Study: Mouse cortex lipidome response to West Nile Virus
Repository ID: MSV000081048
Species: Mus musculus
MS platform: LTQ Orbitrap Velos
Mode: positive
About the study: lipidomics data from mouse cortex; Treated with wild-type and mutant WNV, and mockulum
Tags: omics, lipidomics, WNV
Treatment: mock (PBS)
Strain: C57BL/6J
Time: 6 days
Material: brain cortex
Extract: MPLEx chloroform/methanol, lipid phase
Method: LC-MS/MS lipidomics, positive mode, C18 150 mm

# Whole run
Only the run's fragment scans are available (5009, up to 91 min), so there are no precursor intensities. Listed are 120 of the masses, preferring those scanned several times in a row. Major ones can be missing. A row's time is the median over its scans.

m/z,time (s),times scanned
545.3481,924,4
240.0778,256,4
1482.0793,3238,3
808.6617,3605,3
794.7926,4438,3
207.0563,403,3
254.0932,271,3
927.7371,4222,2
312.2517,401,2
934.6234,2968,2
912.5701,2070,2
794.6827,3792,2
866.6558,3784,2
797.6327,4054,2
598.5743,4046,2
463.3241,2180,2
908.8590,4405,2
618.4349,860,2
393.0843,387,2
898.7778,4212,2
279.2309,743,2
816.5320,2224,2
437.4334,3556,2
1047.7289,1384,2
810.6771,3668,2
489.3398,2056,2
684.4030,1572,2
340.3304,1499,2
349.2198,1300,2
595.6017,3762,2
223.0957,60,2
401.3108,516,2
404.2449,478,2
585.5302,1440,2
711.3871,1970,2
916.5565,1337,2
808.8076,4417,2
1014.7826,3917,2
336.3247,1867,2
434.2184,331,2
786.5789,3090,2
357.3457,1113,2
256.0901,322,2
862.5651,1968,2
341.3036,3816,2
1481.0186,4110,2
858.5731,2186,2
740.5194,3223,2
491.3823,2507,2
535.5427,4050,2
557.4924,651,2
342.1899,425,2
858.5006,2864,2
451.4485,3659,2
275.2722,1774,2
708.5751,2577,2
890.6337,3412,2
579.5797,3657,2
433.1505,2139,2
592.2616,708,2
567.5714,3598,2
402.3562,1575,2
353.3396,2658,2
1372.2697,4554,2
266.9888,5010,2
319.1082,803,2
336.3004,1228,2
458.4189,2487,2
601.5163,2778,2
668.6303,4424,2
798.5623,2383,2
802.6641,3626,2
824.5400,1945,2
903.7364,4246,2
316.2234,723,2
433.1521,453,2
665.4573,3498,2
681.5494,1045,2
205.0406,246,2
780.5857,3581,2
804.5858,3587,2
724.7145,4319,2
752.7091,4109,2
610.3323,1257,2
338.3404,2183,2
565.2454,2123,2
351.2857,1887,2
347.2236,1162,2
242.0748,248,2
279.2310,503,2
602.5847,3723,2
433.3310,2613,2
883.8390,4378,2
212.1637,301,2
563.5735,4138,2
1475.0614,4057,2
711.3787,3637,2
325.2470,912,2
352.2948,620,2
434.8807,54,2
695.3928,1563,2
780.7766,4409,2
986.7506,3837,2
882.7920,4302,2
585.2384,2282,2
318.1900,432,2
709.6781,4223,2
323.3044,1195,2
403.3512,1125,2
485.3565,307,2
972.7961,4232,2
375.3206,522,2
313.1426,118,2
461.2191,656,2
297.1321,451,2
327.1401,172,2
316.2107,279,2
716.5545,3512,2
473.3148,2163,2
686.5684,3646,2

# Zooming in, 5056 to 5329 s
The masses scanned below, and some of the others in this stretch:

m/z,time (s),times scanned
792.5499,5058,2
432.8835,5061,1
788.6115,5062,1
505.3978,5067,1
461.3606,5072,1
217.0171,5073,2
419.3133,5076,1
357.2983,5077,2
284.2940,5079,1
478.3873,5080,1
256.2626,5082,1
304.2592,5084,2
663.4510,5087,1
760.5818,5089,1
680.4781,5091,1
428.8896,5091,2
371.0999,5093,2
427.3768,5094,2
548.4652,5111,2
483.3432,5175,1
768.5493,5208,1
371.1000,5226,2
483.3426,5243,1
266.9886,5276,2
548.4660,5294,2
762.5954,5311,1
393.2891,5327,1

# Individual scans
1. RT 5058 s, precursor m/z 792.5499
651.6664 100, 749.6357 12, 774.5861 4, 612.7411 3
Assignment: The ion is C45H79NO8P+. A better scan would help confirm this. Some main peaks are unassigned, so the spectrum may be mixed.

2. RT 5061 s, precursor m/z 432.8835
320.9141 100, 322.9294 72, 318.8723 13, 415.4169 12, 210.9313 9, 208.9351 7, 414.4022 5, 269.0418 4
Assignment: Likely inorganic or metal-containing ion. A better scan would help confirm this. Estimated probability 0.78.

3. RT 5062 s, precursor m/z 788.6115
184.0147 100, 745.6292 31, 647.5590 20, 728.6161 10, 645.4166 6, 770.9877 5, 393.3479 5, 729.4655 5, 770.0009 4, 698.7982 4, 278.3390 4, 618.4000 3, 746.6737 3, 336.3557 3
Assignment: Best ion formula, uncertain: C44H87NO8P+. A better scan would help confirm this. Estimated probability 0.75.
Assigned peaks: 184.0147 = C7H7NO3P+; 393.3479 = C22H50O3P+; 647.5590 = C41H75O5+

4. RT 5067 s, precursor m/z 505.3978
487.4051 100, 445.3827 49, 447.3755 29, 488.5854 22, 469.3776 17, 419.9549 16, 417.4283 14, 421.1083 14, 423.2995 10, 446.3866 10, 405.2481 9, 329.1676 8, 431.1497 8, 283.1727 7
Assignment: Best ion formula, uncertain: C30H53N2O4+. A better scan would help confirm this.

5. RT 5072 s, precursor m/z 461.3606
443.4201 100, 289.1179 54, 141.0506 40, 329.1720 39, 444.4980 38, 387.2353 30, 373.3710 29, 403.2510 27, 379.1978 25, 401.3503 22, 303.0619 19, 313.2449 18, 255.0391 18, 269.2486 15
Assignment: Best ion formula, uncertain: C29H49O4+. A better scan would help confirm this.

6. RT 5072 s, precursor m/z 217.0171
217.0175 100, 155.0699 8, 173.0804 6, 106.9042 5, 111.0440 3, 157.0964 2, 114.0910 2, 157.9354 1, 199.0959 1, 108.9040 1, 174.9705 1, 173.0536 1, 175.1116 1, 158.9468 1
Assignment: Mass differences fit C3H6 to 174.9705. Low-mass fragments fit 111.0440 C6H7O2+.

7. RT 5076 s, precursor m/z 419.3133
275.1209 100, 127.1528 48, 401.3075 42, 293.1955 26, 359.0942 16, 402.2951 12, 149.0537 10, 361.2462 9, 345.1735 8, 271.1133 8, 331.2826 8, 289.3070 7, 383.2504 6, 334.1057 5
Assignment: Best ion formula, uncertain: C26H43O4+. Some main peaks are unassigned, so the spectrum may be mixed.

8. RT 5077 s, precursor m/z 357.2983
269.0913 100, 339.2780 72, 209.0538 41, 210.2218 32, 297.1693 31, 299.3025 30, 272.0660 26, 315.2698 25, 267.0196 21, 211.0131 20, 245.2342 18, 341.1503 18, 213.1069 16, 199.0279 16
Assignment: Best ion formula, uncertain: C21H41O4+. A better scan would help confirm this.

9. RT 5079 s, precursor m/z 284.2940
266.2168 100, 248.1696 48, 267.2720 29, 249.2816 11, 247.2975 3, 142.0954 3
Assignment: Best ion formula, uncertain: C18H38NO+.

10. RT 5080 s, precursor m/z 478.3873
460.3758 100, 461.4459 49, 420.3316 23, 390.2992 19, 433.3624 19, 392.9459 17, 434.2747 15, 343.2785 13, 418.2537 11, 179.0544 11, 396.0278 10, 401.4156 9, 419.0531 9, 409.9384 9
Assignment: The ion is C29H52NO4+.

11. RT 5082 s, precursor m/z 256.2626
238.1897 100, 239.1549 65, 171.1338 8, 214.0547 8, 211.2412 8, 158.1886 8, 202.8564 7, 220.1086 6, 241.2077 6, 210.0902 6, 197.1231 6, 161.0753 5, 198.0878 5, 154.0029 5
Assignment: Best ion formula, uncertain: C16H34NO+. A better scan would help confirm this.

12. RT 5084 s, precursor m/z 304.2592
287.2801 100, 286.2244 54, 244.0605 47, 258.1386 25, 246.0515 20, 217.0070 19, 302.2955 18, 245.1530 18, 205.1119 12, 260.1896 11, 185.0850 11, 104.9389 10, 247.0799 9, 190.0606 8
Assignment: The ion is C18H35NNaO+. Another ion of the same compound would help confirm this.

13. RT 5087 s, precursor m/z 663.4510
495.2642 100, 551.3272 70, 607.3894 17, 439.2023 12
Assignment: [M+H]+ of C42H63O4P, probably Tris(2,4-di-tert-butylphenyl)phosphate, CC(C)(C)c1ccc(OP(=O)(Oc2ccc(C(C)(C)C)cc2C(C)(C)C)Oc2ccc(C(C)(C)C)cc2C(C)(C)C)c(C(C)(C)C)c1. Estimated probability 0.80. Likely class: Organic phosphoric acids and derivatives.
Candidates for C42H63O4P [M+H]+, with the chance of each: Tris(2,4-di-tert-butylphenyl)phosphate, CC(C)(C)c1ccc(OP(=O)(Oc2ccc(C(C)(C)C)cc2C(C)(C)C)Oc2ccc(C(C)(C)C)cc2C(C)(C)C)c(C(C)(C)C)c1, p=0.80; tris(3,5-ditert-butylphenyl) phosphate, CC(C)(C)c1cc(OP(=O)(Oc2cc(C(C)(C)C)cc(C(C)(C)C)c2)Oc2cc(C(C)(C)C)cc(C(C)(C)C)c2)cc(C(C)(C)C)c1, p=0.04; other, p=0.16
Assigned peaks: 439.2023 = C26H32O4P+; 495.2642 = C30H40O4P+; 551.3272 = C34H48O4P+; 607.3894 = C38H56O4P+

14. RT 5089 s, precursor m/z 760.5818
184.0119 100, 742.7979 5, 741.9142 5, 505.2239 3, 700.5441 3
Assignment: Tentatively the lipid PC 34:1 (C42H83NO8P, [M]+). Estimated probability 0.57.

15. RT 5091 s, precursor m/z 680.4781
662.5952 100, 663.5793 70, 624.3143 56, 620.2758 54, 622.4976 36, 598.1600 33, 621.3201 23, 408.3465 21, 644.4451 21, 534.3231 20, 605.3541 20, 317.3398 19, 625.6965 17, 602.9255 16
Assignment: Best ion formula, uncertain: C42H67NO4P+. Another ion of the same compound would help confirm this.

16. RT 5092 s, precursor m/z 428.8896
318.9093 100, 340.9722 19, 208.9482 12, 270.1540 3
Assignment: The ion is C9H16Cl6O4P+. A better scan would help confirm this. Some main peaks are unassigned, so the spectrum may be mixed.

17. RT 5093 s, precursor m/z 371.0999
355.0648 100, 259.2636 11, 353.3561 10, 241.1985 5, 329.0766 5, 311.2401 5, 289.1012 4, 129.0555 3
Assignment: Likely siloxane background ion. A better scan would help confirm this. Estimated probability 0.93.

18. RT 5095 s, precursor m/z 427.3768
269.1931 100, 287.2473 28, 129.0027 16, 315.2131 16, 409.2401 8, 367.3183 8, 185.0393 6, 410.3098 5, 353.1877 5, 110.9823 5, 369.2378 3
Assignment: The ion is C26H51O4+. A better scan would help confirm this. Some main peaks are unassigned, so the spectrum may be mixed.

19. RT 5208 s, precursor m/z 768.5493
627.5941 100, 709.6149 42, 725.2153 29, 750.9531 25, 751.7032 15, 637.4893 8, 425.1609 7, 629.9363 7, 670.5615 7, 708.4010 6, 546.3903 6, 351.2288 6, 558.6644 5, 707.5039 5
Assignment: Best ion formula, uncertain: C43H79NO8P+.

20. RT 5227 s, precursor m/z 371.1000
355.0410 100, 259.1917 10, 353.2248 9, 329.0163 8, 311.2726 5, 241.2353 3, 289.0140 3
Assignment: Likely siloxane background ion. A better scan would help confirm this. Estimated probability 0.93.

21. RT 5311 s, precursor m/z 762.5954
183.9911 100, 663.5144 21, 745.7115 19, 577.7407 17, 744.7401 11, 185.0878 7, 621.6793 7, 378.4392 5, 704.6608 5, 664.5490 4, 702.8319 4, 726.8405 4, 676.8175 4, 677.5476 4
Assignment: Best ion formula, uncertain: C42H85NO8P+. A better scan would help confirm this. Estimated probability 0.77.
Assigned peaks: 183.9911 = C7H5O4P+•

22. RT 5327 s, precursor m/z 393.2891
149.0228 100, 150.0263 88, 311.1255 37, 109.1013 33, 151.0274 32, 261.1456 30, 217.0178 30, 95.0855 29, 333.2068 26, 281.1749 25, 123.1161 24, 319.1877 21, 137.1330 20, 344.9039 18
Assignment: Low-mass fragments fit 123.1161 C9H15+, 109.1013 C8H13+, 95.0855 C7H11+.

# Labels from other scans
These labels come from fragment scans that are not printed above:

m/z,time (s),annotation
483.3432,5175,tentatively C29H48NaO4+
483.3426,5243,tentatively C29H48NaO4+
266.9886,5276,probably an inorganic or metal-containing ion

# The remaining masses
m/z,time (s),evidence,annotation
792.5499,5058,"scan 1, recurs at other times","probably C45H79NO8P+ (the spectrum may be mixed) (perhaps background, or a peak's tail)"
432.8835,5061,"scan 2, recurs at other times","probably an inorganic or metal-containing ion (perhaps background, or a peak's tail)"
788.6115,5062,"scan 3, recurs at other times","tentatively C44H87NO8P+ (perhaps background, or a peak's tail)"
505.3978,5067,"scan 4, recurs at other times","tentatively C30H53N2O4+ (perhaps background, or a peak's tail)"
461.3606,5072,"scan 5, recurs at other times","tentatively C29H49O4+ (perhaps background, or a peak's tail)"
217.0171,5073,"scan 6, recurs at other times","unassigned (perhaps background, or a peak's tail)"
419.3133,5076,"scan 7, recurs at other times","tentatively C26H43O4+ (the spectrum may be mixed) (perhaps background, or a peak's tail)"
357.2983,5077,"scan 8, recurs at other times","tentatively C21H41O4+ (perhaps background, or a peak's tail)"
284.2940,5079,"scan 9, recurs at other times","tentatively C18H38NO+ (perhaps background, or a peak's tail)"
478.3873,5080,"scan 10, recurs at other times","probably C29H52NO4+ (perhaps background, or a peak's tail)"
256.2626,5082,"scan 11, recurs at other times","tentatively C16H34NO+ (perhaps background, or a peak's tail)"
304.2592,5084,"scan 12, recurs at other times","probably C18H35NNaO+ (perhaps background, or a peak's tail)"
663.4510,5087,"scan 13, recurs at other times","likely Tris(2,4-di-tert-butylphenyl)phosphate, C42H63O4P [M+H]+, usually a lab contaminant (perhaps background, or a peak's tail)"
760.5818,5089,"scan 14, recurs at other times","tentatively PC 34:1, C42H83NO8P [M]+ (perhaps background, or a peak's tail)"
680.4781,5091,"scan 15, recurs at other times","tentatively C42H67NO4P+ (perhaps background, or a peak's tail)"
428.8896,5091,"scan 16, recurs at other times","probably C9H16Cl6O4P+ (the spectrum may be mixed) (perhaps background, or a peak's tail)"
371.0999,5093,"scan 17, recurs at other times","probably a siloxane background ion (perhaps background, or a peak's tail)"
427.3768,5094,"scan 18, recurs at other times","probably C26H51O4+ (the spectrum may be mixed) (perhaps background, or a peak's tail)"
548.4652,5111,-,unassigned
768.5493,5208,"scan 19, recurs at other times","tentatively C43H79NO8P+ (perhaps background, or a peak's tail)"
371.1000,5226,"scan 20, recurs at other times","probably a siloxane background ion (perhaps background, or a peak's tail)"
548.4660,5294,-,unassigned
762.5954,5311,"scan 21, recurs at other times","tentatively C42H85NO8P+ (perhaps background, or a peak's tail)"
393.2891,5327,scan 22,unassigned